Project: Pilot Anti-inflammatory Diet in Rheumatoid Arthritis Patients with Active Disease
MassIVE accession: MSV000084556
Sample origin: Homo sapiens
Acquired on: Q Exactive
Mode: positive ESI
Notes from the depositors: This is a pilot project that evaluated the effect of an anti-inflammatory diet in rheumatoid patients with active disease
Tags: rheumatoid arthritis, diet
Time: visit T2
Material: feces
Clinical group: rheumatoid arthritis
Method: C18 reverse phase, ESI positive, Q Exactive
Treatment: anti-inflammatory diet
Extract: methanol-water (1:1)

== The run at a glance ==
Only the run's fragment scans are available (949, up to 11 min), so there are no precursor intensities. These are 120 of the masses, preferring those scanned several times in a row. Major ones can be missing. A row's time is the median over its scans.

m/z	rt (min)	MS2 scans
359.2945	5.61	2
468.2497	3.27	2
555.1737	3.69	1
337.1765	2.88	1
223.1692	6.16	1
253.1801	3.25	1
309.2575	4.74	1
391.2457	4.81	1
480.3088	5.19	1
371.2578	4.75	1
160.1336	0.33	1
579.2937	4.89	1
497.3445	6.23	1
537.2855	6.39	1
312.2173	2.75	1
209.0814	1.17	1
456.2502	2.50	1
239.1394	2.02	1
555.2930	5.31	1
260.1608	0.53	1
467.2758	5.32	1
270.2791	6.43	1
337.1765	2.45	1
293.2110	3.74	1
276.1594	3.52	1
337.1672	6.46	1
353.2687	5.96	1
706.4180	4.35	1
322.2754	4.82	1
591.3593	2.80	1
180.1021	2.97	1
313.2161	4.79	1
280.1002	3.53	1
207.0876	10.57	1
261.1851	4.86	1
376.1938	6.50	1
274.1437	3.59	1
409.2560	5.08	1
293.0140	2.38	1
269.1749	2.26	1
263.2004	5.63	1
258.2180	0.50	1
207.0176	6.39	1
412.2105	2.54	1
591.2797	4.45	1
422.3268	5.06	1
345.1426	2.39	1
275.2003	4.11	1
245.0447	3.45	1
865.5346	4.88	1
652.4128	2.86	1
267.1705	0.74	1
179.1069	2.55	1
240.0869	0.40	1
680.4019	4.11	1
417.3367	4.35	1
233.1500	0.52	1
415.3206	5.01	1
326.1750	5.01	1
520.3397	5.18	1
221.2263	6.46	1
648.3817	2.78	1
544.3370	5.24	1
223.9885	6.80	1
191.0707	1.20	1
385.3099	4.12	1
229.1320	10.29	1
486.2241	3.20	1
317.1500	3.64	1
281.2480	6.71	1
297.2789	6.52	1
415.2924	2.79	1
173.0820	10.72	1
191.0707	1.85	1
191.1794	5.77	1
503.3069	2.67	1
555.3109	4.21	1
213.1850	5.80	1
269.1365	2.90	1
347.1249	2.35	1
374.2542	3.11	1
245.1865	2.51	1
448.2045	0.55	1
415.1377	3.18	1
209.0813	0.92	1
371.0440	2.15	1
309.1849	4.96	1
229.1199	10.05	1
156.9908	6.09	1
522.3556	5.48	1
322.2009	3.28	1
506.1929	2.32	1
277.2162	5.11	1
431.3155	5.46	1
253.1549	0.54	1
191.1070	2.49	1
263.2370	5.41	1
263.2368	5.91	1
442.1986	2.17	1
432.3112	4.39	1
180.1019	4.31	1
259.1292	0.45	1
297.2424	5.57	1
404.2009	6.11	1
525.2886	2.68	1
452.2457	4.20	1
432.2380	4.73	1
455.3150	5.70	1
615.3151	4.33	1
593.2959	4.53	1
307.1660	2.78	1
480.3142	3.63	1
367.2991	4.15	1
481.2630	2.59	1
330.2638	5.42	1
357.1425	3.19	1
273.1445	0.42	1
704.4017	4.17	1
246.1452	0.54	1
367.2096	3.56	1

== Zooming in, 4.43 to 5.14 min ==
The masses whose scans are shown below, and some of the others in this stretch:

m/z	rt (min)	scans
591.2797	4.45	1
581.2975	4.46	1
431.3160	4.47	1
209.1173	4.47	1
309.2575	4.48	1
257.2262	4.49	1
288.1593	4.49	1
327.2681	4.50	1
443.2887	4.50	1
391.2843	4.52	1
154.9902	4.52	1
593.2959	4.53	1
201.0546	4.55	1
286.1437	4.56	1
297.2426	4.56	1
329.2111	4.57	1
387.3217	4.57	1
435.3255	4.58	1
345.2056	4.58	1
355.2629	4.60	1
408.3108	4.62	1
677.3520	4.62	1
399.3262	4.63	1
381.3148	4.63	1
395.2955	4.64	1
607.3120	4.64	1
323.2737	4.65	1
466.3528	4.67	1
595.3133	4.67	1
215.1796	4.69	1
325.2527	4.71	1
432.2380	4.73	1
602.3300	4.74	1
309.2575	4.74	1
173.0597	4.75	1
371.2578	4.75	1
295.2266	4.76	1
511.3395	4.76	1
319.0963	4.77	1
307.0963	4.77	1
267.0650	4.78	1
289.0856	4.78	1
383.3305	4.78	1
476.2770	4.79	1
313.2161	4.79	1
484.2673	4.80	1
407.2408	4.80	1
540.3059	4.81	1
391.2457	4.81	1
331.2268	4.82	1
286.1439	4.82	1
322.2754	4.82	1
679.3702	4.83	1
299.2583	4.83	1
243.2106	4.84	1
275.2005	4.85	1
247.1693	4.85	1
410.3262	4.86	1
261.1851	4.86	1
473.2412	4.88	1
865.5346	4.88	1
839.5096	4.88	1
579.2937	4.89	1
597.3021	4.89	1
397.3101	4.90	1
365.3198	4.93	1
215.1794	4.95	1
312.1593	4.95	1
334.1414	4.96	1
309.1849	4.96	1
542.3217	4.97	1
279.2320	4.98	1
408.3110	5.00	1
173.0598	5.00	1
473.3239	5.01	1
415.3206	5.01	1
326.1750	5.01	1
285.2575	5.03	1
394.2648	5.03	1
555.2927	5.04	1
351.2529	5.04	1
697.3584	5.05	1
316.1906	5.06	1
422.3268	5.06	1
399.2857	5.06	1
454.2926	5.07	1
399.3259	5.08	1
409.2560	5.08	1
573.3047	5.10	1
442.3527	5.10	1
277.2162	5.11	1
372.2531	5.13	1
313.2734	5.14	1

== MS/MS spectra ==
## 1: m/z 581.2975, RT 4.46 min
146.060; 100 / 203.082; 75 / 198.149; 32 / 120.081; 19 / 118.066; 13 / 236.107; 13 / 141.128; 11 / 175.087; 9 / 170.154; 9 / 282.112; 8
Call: Ion formula probably C31H41N4O7+.
Assigned peaks:
- 118.066 = C8H8N+
- 120.081 = C8H10N+
- 141.128 = C9H17O+
- 146.060 = C9H8NO+
- 170.154 = C10H20NO+
- 175.087 = C10H11N2O+
- 198.149 = C11H20NO2+
- 203.082 = C11H11N2O2+
- 236.107 = C16H14NO+

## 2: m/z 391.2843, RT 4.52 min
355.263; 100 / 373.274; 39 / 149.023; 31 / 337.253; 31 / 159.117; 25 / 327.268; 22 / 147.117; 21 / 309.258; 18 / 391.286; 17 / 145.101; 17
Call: Composition C24H39O4+; not identified further. Class: Steroids and steroid derivatives.
Assigned peaks:
- 145.101 = C11H13+
- 147.117 = C11H15+
- 149.023 = C8H5O3+
- 159.117 = C12H15+
- 309.258 = C23H33+
- 327.268 = C23H35O+ (CH2O2 + H2O lost)
- 337.253 = C24H33O+ (3 H2O lost)
- 355.263 = C24H35O2+ (2 H2O lost)
- 373.274 = C24H37O3+ (H2O lost)
- 391.286 = C24H39O4+ precursor

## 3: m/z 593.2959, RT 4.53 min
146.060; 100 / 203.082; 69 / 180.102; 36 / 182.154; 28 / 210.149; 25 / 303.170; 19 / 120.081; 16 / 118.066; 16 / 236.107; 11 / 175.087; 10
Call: By mass alone: 120.081 C8H10N+, 118.066 C8H8N+. Often a marker: 120.081 (phenylalanine immonium); isomers are possible.

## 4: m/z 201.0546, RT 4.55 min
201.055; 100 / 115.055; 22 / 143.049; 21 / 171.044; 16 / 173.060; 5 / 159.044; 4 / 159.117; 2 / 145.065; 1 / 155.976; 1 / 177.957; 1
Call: Composition C12H9O3+; not identified further. Class: Benzodioxoles.
Assigned peaks:
- 115.055 = C9H7+ (C3H2O3 lost)
- 143.049 = C10H7O+ (C2H2O2 lost)
- 145.065 = C10H9O+ (C2O2 lost)
- 159.044 = C10H7O2+ (C2H2O lost)
- 171.044 = C11H7O2+ (CH2O lost)
- 173.060 = C11H9O2+ (CO lost)
- 201.055 = C12H9O3+ precursor

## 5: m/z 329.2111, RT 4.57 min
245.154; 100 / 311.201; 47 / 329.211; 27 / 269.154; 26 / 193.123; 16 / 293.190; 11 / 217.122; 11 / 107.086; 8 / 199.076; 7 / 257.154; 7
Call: Composition C21H29O3+; not identified further.
Assigned peaks:
- 107.086 = C8H11+
- 193.123 = C12H17O2+
- 199.076 = C13H11O2+
- 217.122 = C14H17O2+
- 245.154 = C16H21O2+ (C5H8O lost)
- 257.154 = C17H21O2+ (C4H8O lost)
- 269.154 = C18H21O2+ (C3H8O lost)
- 293.190 = C21H25O+ (2 H2O lost)
- 311.201 = C21H27O2+ (H2O lost)
- 329.211 = C21H29O3+ precursor

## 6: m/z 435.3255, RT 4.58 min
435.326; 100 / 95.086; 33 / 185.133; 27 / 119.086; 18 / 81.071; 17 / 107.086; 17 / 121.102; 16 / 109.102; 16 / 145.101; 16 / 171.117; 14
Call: Composition C30H43O2+; not identified further. Class: Prenol lipids.
Assigned peaks:
- 81.071 = C6H9+
- 95.086 = C7H11+
- 107.086 = C8H11+
- 109.102 = C8H13+
- 119.086 = C9H11+
- 121.102 = C9H13+
- 145.101 = C11H13+
- 171.117 = C13H15+
- 185.133 = C14H17+
- 435.326 = C30H43O2+ precursor

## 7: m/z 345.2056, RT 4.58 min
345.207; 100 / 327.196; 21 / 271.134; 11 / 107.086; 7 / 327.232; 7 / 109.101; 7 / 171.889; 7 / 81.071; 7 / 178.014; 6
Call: Composition C21H29O4+; not identified further.
Assigned peaks:
- 81.071 = C6H9+
- 107.086 = C8H11+
- 109.101 = C8H13+
- 271.134 = C17H19O3+ (C4H10O lost)
- 327.196 = C21H27O3+ (H2O lost)
- 345.207 = C21H29O4+ precursor
Candidates for C21H28O4 [M+H]+, with the chance of each:
- CCCCc1cc2c(c(O)c1C(=O)O)C=CC(C)(CCC=C(C)C)O2: 0.19
- C=C(C)C1CC23C(=O)C(C(=O)C(C)C)=C(O)C(C)(CC2C1(C)C)C3=O: 0.15
- CCCCc1cc2c(c(O)c1C(=O)O)C1C=C(C)CCC1C(C)(C)O2: 0.09
- none of these: 0.57

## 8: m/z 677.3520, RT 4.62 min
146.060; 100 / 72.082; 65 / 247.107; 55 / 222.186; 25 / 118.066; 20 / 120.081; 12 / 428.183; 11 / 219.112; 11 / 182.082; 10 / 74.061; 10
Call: By mass alone: 120.081 C8H10N+, 118.066 C8H8N+, 74.061 C3H8NO+, 72.082 C4H10N+.

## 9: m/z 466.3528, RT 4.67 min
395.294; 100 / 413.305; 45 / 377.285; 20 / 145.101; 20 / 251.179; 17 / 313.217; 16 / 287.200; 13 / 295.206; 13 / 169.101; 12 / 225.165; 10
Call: C27H48NO5+; most likely C27H44O5 as [M+NH4]+. No structure assigned. Class: Steroids and steroid derivatives.
Assigned peaks:
- 145.101 = C11H13+
- 169.101 = C13H13+
- 225.165 = C17H21+
- 251.179 = C19H23+
- 377.285 = C27H37O+
- 395.294 = C27H39O2+
Candidates for C27H44O5 [M+NH4]+, with the chance of each:
- 3alpha,12alpha-Dihydroxy-7-oxo-5beta-cholestan-26-oic acid, CC(CCCC(C)C1CCC2C3C(=O)CC4CC(O)CCC4(C)C3CC(O)C12C)C(=O)O: 0.15
- CC1(C)CCC(C(C)(O)C2CCC3(O)C4=CCC5CC(O)C(O)CC5(C)C4CCC23C)O1: 0.04
- none of these: 0.81

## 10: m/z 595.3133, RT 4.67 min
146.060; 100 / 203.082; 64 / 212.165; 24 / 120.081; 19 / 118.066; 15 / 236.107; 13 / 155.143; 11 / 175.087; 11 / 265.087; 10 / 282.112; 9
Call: By mass alone: 120.081 C8H10N+, 118.066 C8H8N+. Often a marker: 120.081 (phenylalanine immonium); isomers are possible.

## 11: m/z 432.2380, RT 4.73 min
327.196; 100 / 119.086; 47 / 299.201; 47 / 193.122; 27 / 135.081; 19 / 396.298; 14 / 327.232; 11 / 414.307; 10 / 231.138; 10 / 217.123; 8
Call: Ion formula probably C24H34NO6+.
Assigned peaks:
- 119.086 = C9H11+
- 135.081 = C9H11O+
- 193.122 = C12H17O2+
- 217.123 = C14H17O2+
- 231.138 = C15H19O2+
- 299.201 = C20H27O2+
- 327.196 = C21H27O3+
- 327.232 = C22H31O2+

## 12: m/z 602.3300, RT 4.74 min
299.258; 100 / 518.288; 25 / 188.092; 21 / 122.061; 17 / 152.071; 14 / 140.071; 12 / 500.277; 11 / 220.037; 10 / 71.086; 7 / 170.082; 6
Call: Candidate ion formulas, none certain: C31H49NNaO9+ 0.46. By mass alone: 170.082 C8H12NO3+, 152.071 C8H10NO2+, 122.061 C7H8NO+, 71.086 C5H11+.

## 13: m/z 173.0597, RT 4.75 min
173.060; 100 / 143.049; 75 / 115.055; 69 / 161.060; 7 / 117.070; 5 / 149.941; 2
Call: Composition C11H9O2+; not identified further.
Assigned peaks:
- 115.055 = C9H7+ (C2H2O2 lost)
- 117.070 = C9H9+ (C2O2 lost)
- 143.049 = C10H7O+ (CH2O lost)
- 173.060 = C11H9O2+ precursor

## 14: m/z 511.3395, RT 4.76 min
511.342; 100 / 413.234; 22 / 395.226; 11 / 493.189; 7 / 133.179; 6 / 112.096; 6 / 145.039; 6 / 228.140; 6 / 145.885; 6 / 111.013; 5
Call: Ion formula probably C30H48NaO5+. This ion alone may not settle the call.

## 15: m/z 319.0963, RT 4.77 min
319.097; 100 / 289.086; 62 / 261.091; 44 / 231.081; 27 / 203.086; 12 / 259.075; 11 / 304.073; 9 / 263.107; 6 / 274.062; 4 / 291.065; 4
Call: Composition C20H15O4+; not identified further.
Assigned peaks:
- 203.086 = C16H11+
- 231.081 = C17H11O+ (C3H4O3 lost)
- 259.075 = C18H11O2+ (C2H4O2 lost)
- 261.091 = C18H13O2+ (C2H2O2 lost)
- 263.107 = C18H15O2+ (C2O2 lost)
- 289.086 = C19H13O3+ (CH2O lost)
- 291.065 = C18H11O4+ (C2H4 lost)
- 304.073 = C19H12O4+•
- 319.097 = C20H15O4+ precursor
Candidates for C20H16O5 [M+H-H2O]+, with the chance of each:
- Cc1c(CO)cc2ccc3c(c2c1-c1ccc2c(c1)OCO2)OCO3: 0.27
- Cc1cc2ccc3c(c2c(-c2ccc4c(c2)OCO4)c1CO)OCO3: 0.09
- none of these: 0.64

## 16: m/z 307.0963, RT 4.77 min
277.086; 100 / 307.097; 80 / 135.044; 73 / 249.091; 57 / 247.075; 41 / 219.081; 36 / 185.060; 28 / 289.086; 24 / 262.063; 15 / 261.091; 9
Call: Composition C19H15O4+; not identified further.
Assigned peaks:
- 135.044 = C8H7O2+
- 185.060 = C12H9O2+
- 219.081 = C16H11O+ (C3H4O3 lost)
- 247.075 = C17H11O2+ (C2H4O2 lost)
- 249.091 = C17H13O2+ (C2H2O2 lost)
- 261.091 = C18H13O2+ (CH2O2 lost)
- 262.063 = C17H10O3+•
- 277.086 = C18H13O3+ (CH2O lost)
- 289.086 = C19H13O3+ (H2O lost)
- 307.097 = C19H15O4+ precursor

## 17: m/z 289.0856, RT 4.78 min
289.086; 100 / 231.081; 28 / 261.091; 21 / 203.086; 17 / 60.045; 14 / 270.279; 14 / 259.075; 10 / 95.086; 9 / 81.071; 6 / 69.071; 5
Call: Ion formula probably C19H13O3+. This scan alone may not settle the call.
Assigned peaks:
- 203.086 = C16H11+ (C3H2O3 lost)
- 231.081 = C17H11O+ (C2H2O2 lost)
- 259.075 = C18H11O2+ (CH2O lost)
- 261.091 = C18H13O2+ (CO lost)
- 289.086 = C19H13O3+ precursor

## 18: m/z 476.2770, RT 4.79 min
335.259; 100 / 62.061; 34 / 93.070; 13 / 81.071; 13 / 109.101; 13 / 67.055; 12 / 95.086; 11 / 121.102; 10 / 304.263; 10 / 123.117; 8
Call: LPE 18:3, C23H42NO7P, [M+H]+; lysophosphatidylethanolamine by its class-specific fragments.
Assigned peaks:
- 62.061 = C2H8NO+
- 67.055 = C5H7+
- 81.071 = C6H9+
- 93.070 = C7H9+
- 95.086 = C7H11+
- 109.101 = C8H13+
- 121.102 = C9H13+
- 123.117 = C9H15+
- 304.263 = C20H34NO+
- 335.259 = C21H35O3+

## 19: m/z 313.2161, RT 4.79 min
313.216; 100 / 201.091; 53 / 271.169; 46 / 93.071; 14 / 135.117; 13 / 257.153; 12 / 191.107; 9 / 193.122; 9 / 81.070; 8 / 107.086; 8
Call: Composition C21H29O2+; not identified further.
Assigned peaks:
- 81.070 = C6H9+
- 93.071 = C7H9+
- 107.086 = C8H11+
- 135.117 = C10H15+
- 191.107 = C12H15O2+
- 193.122 = C12H17O2+
- 201.091 = C13H13O2+
- 271.169 = C18H23O2+ (C3H6 lost)
- 313.216 = C21H29O2+ precursor

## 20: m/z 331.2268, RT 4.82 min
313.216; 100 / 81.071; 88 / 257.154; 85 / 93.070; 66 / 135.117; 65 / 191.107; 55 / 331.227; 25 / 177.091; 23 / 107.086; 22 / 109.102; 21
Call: C21H31O3+; most likely C21H30O3 as [M+H]+. No structure assigned.
Assigned peaks:
- 81.071 = C6H9+
- 93.070 = C7H9+
- 107.086 = C8H11+
- 109.102 = C8H13+
- 135.117 = C10H15+
- 177.091 = C11H13O2+
- 191.107 = C12H15O2+
- 257.154 = C17H21O2+ (C4H10O lost)
- 313.216 = C21H29O2+ (H2O lost)
- 331.227 = C21H31O3+ precursor
Candidates for C21H30O3 [M+H]+, with the chance of each:
- CC1=CCC2C(C1)c1c(O)cc(CCCC(C)O)cc1OC2(C)C: 0.05
- 3'-Hydroxy-THC, CCC(O)CCc1cc(O)c2c(c1)OC(C)(C)C1CCC(C)=CC21: 0.04
- CCCC(O)Cc1cc(O)c2c(c1)OC(C)(C)C1CC=C(C)CC21: 0.04
- 2''-hydroxycannabidiol, C=C(C)C1CCC(C)=CC1c1c(O)cc(CC(O)CCC)cc1O: 0.03
- 4''-hydroxycannabidiol, C=C(C)C1CCC(C)=CC1c1c(O)cc(CCCC(C)O)cc1O: 0.03
- none of these: 0.81

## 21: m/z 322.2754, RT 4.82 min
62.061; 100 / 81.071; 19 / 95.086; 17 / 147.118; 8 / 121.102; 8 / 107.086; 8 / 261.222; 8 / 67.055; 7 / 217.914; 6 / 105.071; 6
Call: A weak lead: NAE 18:3, C20H35NO2, [M+H]+.
Assigned peaks:
- 62.061 = C2H8NO+
- 67.055 = C5H7+
- 81.071 = C6H9+
- 95.086 = C7H11+
- 105.071 = C8H9+
- 107.086 = C8H11+
- 121.102 = C9H13+
- 147.118 = C11H15+
- 261.222 = C18H29O+ (C2H7NO lost)

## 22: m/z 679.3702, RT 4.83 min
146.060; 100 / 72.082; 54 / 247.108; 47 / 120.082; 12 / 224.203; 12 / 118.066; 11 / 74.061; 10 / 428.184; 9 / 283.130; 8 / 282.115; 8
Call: By mass alone: 120.082 C8H10N+, 118.066 C8H8N+, 72.082 C4H10N+.

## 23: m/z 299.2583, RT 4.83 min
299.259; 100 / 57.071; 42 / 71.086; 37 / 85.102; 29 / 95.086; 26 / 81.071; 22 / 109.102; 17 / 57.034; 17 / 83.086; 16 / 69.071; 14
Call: Composition C18H35O3+; not identified further. Class: Glycerolipids.
Assigned peaks:
- 57.034 = C3H5O+
- 57.071 = C4H9+
- 69.071 = C5H9+
- 71.086 = C5H11+
- 81.071 = C6H9+
- 83.086 = C6H11+
- 85.102 = C6H13+
- 95.086 = C7H11+
- 109.102 = C8H13+
- 299.259 = C18H35O3+ precursor

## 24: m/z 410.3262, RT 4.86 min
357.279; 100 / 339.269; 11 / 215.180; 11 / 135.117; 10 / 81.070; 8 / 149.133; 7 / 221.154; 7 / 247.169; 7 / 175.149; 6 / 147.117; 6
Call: ChenoDeoxyCholic acid, CC(CCC(=O)O)C1CCC2C3C(O)CC4CC(O)CCC4(C)C3CCC12C or a close isomer (C24H40O4, [M+NH4]+). Class: Steroids and steroid derivatives.
Assigned peaks:
- 81.070 = C6H9+
- 135.117 = C10H15+
- 147.117 = C11H15+
- 149.133 = C11H17+
- 175.149 = C13H19+
- 215.180 = C16H23+
- 221.154 = C14H21O2+
- 339.269 = C24H35O+
- 357.279 = C24H37O2+ (2 H2O + NH3 lost)

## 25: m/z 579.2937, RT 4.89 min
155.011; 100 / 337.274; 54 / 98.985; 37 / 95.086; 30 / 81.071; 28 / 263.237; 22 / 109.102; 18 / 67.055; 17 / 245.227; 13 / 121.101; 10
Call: Ion formula probably C27H48O11P+. Class: Glycerophospholipids.
Assigned peaks:
- 67.055 = C5H7+
- 81.071 = C6H9+
- 95.086 = C7H11+
- 98.985 = H4O4P+
- 109.102 = C8H13+
- 121.101 = C9H13+
- 155.011 = C3H8O5P+
- 245.227 = C18H29+
- 263.237 = C18H31O+
- 337.274 = C21H37O3+

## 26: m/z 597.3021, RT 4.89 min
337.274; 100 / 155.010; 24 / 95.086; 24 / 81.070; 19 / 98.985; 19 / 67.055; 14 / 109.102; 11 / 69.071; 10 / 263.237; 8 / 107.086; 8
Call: A weak lead: LPI 18:2, C27H49O12P, [M+H]+.
Assigned peaks:
- 67.055 = C5H7+
- 69.071 = C5H9+
- 81.070 = C6H9+
- 95.086 = C7H11+
- 98.985 = H4O4P+
- 107.086 = C8H11+
- 109.102 = C8H13+
- 155.010 = C3H8O5P+
- 263.237 = C18H31O+
- 337.274 = C21H37O3+

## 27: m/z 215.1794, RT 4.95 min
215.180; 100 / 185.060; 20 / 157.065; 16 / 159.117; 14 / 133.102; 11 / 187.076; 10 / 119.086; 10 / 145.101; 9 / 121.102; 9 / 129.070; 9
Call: Ion formula probably C16H23+.
Assigned peaks:
- 119.086 = C9H11+ (C7H12 lost)
- 121.102 = C9H13+ (C7H10 lost)
- 129.070 = C10H9+ (C6H14 lost)
- 133.102 = C10H13+ (C6H10 lost)
- 145.101 = C11H13+ (C5H10 lost)
- 159.117 = C12H15+ (C4H8 lost)
- 215.180 = C16H23+ precursor

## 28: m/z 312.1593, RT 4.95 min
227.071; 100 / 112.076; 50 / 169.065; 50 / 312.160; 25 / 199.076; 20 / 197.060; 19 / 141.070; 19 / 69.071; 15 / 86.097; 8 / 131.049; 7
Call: [M+H]+ of C19H21NO3, probably Piperettine, O=C(C=CC=CC=Cc1ccc2c(c1)OCO2)N1CCCCC1. Class: Benzodioxoles.
Assigned peaks:
- 69.071 = C5H9+
- 86.097 = C5H12N+ (*N1CCCCC1)
- 112.076 = C6H10NO+ (*C(=O)N1CCCCC1)
- 131.049 = C9H7O+
- 141.070 = C11H9+
- 169.065 = C12H9O+
- 197.060 = C13H9O2+
- 199.076 = C13H11O2+ (*C=CC=CC=Cc1ccc2c(c1)OCO2)
- 227.071 = C14H11O3+ (*C(=O)C=CC=CC=Cc1ccc2c(c1)OCO2)
- 312.160 = C19H22NO3+ precursor
Candidates for C19H21NO3 [M+H]+, with the chance of each:
- Piperettine, O=C(C=CC=CC=Cc1ccc2c(c1)OCO2)N1CCCCC1: 0.72
- none of these: 0.28

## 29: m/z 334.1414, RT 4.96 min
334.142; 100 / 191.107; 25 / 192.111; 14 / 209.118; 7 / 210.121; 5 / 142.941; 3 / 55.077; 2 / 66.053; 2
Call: Appears at about the same time as scan 28, and together they fit one molecule, C19H21NO3, as [M+H]+ there and [M+Na]+ here. [M+Na]+ of C19H21NO3; best candidate, uncertain: Piperettine, O=C(C=CC=CC=Cc1ccc2c(c1)OCO2)N1CCCCC1. Class: Benzodioxoles. This ion alone may not settle the call.
Assigned peaks:
- 191.107 = C12H15O2+
- 209.118 = C12H17O3+
- 334.142 = C19H21NNaO3+ precursor

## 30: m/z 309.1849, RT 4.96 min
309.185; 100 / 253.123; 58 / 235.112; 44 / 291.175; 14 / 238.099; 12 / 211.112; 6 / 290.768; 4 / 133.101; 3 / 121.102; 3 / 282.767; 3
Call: C21H25O2+; most likely C21H24O2 as [M+H]+. No structure assigned.
Assigned peaks:
- 121.102 = C9H13+
- 133.101 = C10H13+
- 211.112 = C15H15O+ (C6H10O lost)
- 235.112 = C17H15O+ (C4H10O lost)
- 238.099 = C16H14O2+•
- 253.123 = C17H17O2+ (C4H8 lost)
- 291.175 = C21H23O+ (H2O lost)
- 309.185 = C21H25O2+ precursor

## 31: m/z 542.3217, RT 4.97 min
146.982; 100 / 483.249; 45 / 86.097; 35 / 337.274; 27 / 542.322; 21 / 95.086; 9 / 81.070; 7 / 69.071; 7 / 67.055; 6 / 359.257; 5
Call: C26H50NNaO7P+; most likely C26H50NO7P as [M+Na]+. No structure assigned. Class: Glycerophospholipids.
Assigned peaks:
- 67.055 = C5H7+
- 69.071 = C5H9+
- 81.070 = C6H9+
- 86.097 = C5H12N+
- 95.086 = C7H11+
- 146.982 = C2H5NaO4P+
- 337.274 = C21H37O3+
- 359.257 = C21H36NaO3+
- 483.249 = C23H41NaO7P+ (C3H9N lost)
- 542.322 = C26H50NNaO7P+ precursor

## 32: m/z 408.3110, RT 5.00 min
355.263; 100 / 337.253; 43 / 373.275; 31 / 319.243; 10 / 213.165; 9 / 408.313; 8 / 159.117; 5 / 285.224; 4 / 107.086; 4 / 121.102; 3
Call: C24H42NO4+; most likely C24H38O4 as [M+NH4]+. No structure assigned. Class: Steroids and steroid derivatives.
Assigned peaks:
- 159.117 = C12H15+
- 213.165 = C16H21+
- 319.243 = C24H31+
- 337.253 = C24H33O+
- 355.263 = C24H35O2+ (2 H2O + NH3 lost)
- 373.275 = C24H37O3+ (H2O + NH3 lost)
- 408.313 = C24H42NO4+ precursor
Candidates for C24H38O4 [M+NH4]+, with the chance of each:
- 12alpha-hydroxy-3-oxo-5beta-cholan-24-oate, CC(CCC(=O)O)C1CCC2C3CCC4CC(=O)CCC4(C)C3CC(O)C12C: 0.28
- 7alpha-hydroxy-3-oxo-5beta-cholan-24-oate, CC(CCC(=O)O)C1CCC2C3C(O)CC4CC(=O)CCC4(C)C3CCC12C: 0.21
- CC(CCC(=O)O)C1CCC2C3CC(=O)C4CC(O)CCC4(C)C3CCC12C: 0.03
- none of these: 0.48

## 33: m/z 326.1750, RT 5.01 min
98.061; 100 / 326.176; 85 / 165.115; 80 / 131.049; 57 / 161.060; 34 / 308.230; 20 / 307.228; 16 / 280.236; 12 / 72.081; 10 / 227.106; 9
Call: [M+H]+ of C20H23NO3; best candidate, uncertain: O=C(C=CC=CCCC=Cc1ccc2c(c1)OCO2)N1CCCC1. Class: Benzodioxoles.
Assigned peaks:
- 72.081 = C4H10N+
- 98.061 = C5H8NO+
- 131.049 = C9H7O+
- 161.060 = C10H9O2+
- 165.115 = C10H15NO+•
- 326.176 = C20H24NO3+ precursor
Candidates for C20H23NO3 [M+H]+, with the chance of each:
- O=C(C=CC=CCCC=Cc1ccc2c(c1)OCO2)N1CCCC1: 0.70
- none of these: 0.30

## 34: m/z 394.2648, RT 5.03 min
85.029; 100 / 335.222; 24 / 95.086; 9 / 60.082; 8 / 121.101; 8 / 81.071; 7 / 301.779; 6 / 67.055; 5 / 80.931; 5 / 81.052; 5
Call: Ion formula probably C21H38NaO5+. What was isolated is the M+1 isotope of that ion.

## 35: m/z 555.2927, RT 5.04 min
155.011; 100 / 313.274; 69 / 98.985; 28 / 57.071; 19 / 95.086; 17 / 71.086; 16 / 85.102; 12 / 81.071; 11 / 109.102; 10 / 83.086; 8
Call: Likely the lipid LPI 16:0 (C25H49O12P, [M+H-H2O]+).
Assigned peaks:
- 57.071 = C4H9+
- 71.086 = C5H11+
- 81.071 = C6H9+
- 83.086 = C6H11+
- 85.102 = C6H13+
- 95.086 = C7H11+
- 98.985 = H4O4P+
- 109.102 = C8H13+
- 155.011 = C3H8O5P+
- 313.274 = C19H37O3+

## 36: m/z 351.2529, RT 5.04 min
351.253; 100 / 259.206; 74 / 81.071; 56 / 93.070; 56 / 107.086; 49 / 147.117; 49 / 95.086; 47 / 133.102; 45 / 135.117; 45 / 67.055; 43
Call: C21H35O4+; most likely C21H34O4 as [M+H]+. No structure assigned.
Assigned peaks:
- 67.055 = C5H7+
- 81.071 = C6H9+
- 93.070 = C7H9+
- 95.086 = C7H11+
- 107.086 = C8H11+
- 133.102 = C10H13+
- 135.117 = C10H15+
- 147.117 = C11H15+
- 259.206 = C18H27O+ (C3H8O3 lost)
- 351.253 = C21H35O4+ precursor

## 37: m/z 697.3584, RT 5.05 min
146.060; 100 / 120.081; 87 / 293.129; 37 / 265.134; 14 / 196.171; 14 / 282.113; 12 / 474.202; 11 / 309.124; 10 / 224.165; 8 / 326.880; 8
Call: Ion formula probably C40H49N4O7+.
Assigned peaks:
- 120.081 = C8H10N+
- 146.060 = C9H8NO+
- 196.171 = C12H22NO+
- 224.165 = C13H22NO2+
- 265.134 = C17H17N2O+
- 282.113 = C17H16NO3+
- 293.129 = C18H17N2O2+
- 309.124 = C18H17N2O3+
- 474.202 = C27H28N3O5+

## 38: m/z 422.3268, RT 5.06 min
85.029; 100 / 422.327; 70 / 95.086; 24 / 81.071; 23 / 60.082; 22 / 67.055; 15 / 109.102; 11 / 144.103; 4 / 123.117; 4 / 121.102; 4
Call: Composition C25H44NO4+; not identified further. Class: Fatty Acyls.
Assigned peaks:
- 60.082 = C3H10N+
- 67.055 = C5H7+
- 81.071 = C6H9+
- 85.029 = C4H5O2+
- 95.086 = C7H11+
- 109.102 = C8H13+
- 422.327 = C25H44NO4+ precursor

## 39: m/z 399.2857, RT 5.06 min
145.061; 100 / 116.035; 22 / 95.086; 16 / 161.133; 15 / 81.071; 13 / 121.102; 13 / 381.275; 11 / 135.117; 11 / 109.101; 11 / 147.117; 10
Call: Ion formula probably C21H39N2O5+. This ion alone may not settle the call.
Assigned peaks:
- 81.071 = C6H9+
- 95.086 = C7H11+
- 109.101 = C8H13+
- 116.035 = C4H6NO3+
- 121.102 = C9H13+
- 135.117 = C10H15+
- 145.061 = C5H9N2O3+
- 147.117 = C11H15+
- 161.133 = C12H17+
- 381.275 = C21H37N2O4+ (H2O lost)

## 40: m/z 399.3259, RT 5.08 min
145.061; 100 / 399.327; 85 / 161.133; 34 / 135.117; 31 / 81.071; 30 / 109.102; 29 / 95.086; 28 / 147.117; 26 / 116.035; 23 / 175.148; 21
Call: Composition C27H43O2+; not identified further. Class: Steroids and steroid derivatives.
Assigned peaks:
- 81.071 = C6H9+
- 95.086 = C7H11+
- 109.102 = C8H13+
- 135.117 = C10H15+
- 147.117 = C11H15+
- 161.133 = C12H17+
- 175.148 = C13H19+
- 399.327 = C27H43O2+ precursor
Candidates, with the chance of each:
- 3beta,7beta-Dihydroxy-5beta-cholestan-26-oic acid, CC(CCCC(C)C1CCC2C3C(O)CC4CC(O)CCC4(C)C3CCC12C)C(=O)O as [M+H-2H2O]+: 0.11
- 3-hydroxy-5-cholestenoic acid, CC(CCCC(C)C1CCC2C3CC=C4CC(O)CCC4(C)C3CCC12C)C(=O)O as [M+H-H2O]+: 0.10
- none of these: 0.79

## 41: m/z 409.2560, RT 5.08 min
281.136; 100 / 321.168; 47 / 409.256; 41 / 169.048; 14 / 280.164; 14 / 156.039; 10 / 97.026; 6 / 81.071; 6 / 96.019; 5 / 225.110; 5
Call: Candidate ion formulas, none certain: C21H38NaO6+ 0.17.

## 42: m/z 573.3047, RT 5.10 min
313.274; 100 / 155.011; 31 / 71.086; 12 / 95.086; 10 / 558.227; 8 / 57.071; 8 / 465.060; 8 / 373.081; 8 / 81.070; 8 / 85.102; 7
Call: Comes out with scan 35, and together they fit one molecule, C25H49O12P, as [M+H-H2O]+ there and [M+H]+ here. Likely the lipid LPI 16:0 (C25H49O12P, [M+H]+).
Assigned peaks:
- 57.071 = C4H9+
- 71.086 = C5H11+
- 81.070 = C6H9+
- 85.102 = C6H13+
- 95.086 = C7H11+
- 155.011 = C3H8O5P+
- 313.274 = C19H37O3+

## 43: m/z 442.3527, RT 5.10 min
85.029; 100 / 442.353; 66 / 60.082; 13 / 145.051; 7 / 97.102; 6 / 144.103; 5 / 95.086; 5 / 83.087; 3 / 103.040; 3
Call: CAR 18:1;O, C25H47NO5, [M+H]+; acylcarnitine by its class-specific fragments.
Assigned peaks:
- 60.082 = C3H10N+
- 85.029 = C4H5O2+
- 95.086 = C7H11+
- 97.102 = C7H13+
- 144.103 = C7H14NO2+
- 145.051 = C6H9O4+
- 442.353 = C25H48NO5+ precursor

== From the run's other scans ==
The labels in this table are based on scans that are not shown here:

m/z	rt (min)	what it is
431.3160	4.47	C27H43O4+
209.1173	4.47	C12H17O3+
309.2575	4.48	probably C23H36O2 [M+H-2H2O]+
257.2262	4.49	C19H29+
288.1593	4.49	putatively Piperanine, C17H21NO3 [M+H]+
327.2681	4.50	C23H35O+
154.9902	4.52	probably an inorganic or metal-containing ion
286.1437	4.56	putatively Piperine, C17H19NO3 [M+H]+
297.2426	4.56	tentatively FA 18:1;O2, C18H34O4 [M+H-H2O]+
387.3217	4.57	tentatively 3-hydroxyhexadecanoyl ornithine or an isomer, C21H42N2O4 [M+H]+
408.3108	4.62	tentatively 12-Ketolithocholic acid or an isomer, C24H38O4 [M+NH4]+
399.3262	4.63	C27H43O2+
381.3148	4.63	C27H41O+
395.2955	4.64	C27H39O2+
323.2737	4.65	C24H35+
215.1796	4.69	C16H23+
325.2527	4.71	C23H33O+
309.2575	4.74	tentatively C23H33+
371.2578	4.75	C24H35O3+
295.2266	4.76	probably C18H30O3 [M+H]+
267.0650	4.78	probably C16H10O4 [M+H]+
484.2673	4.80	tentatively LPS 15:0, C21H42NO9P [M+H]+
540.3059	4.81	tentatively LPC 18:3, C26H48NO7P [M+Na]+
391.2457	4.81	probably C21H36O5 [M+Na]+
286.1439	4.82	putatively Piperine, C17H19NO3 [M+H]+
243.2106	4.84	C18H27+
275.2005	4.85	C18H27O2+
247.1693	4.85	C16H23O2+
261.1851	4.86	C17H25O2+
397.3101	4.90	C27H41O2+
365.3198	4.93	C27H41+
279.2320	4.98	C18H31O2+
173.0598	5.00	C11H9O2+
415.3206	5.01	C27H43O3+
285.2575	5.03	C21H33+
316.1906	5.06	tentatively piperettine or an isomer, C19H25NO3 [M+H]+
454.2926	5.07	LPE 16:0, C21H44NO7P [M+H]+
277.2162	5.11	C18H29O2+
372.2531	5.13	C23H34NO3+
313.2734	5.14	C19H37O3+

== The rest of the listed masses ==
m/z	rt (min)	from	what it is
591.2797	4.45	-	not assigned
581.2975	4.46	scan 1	tentatively C31H41N4O7+
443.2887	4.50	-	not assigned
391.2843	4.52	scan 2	C24H39O4+
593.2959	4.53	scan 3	not assigned
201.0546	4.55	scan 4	C12H9O3+
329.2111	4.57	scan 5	C21H29O3+
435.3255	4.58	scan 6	C30H43O2+
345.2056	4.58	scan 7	C21H29O4+
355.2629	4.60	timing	probably [M+H-2H2O]+ of the molecule that gives 408.3108 (tentatively 12-Ketolithocholic acid or an isomer)
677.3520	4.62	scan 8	not assigned
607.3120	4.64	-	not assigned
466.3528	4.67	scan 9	probably C27H44O5 [M+NH4]+
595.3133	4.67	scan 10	not assigned
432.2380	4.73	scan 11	tentatively C24H34NO6+
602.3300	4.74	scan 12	not assigned
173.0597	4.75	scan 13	C11H9O2+
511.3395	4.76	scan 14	tentatively C30H48NaO5+
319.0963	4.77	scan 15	C20H15O4+
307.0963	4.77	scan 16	C19H15O4+
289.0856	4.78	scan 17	tentatively C19H13O3+
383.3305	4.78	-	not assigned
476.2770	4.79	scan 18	LPE 18:3, C23H42NO7P [M+H]+
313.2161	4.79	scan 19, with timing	probably [M+H-H2O]+ of the molecule that gives 331.2268 (C21H30O3)
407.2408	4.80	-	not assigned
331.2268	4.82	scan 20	probably C21H30O3 [M+H]+
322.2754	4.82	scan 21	tentatively NAE 18:3, C20H35NO2 [M+H]+
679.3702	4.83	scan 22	not assigned
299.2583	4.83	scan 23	C18H35O3+
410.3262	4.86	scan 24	ChenoDeoxyCholic acid or an isomer, C24H40O4 [M+NH4]+
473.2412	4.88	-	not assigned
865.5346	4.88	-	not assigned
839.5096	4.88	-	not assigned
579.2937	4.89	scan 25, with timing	probably [M+H-H2O]+ of the molecule that gives 597.3021 (tentatively LPI 18:2)
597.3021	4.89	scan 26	tentatively LPI 18:2, C27H49O12P [M+H]+
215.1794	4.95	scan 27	tentatively C16H23+
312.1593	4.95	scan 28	likely Piperettine, C19H21NO3 [M+H]+
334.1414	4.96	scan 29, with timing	probably [M+Na]+ of the molecule that gives 312.1593 (likely Piperettine)
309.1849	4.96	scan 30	probably C21H24O2 [M+H]+
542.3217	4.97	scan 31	probably C26H50NO7P [M+Na]+
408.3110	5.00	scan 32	probably C24H38O4 [M+NH4]+
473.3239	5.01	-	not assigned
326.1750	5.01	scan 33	tentatively O=C(C=CC=CCCC=Cc1ccc2c(c1)OCO2)N1CCCC1, C20H23NO3 [M+H]+
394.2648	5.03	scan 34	perhaps an isotope peak of C21H38NaO5+
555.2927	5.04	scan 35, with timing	probably [M+H-H2O]+ of the molecule that gives 573.3047 (likely LPI 16:0)
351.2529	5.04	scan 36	probably C21H34O4 [M+H]+
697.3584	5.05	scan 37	tentatively C40H49N4O7+
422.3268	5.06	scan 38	C25H44NO4+
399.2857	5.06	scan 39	tentatively C21H39N2O5+
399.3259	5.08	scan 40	C27H43O2+
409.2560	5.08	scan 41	not assigned
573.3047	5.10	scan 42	likely LPI 16:0, C25H49O12P [M+H]+
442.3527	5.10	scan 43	CAR 18:1;O, C25H47NO5 [M+H]+

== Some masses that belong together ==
- At 4.62 min, 2 masses probably come from one molecule, tentatively 12-Ketolithocholic acid or an isomer (C24H38O4): 408.3108 [M+NH4]+ and 355.2629 [M+H-2H2O]+.
- At 4.82 min, 2 masses probably come from one molecule, C21H30O3: 331.2268 [M+H]+ and 313.2161 [M+H-H2O]+.
- At 4.89 min, 2 masses probably come from one molecule, tentatively LPI 18:2 (C27H49O12P): 597.3021 [M+H]+ and 579.2937 [M+H-H2O]+.
- At 4.95 min, 2 masses probably come from one molecule, likely Piperettine (C19H21NO3): 312.1593 [M+H]+ and 334.1414 [M+Na]+.
- At 5.10 min, 2 masses probably come from one molecule, likely LPI 16:0 (C25H49O12P): 573.3047 [M+H]+ and 555.2927 [M+H-H2O]+.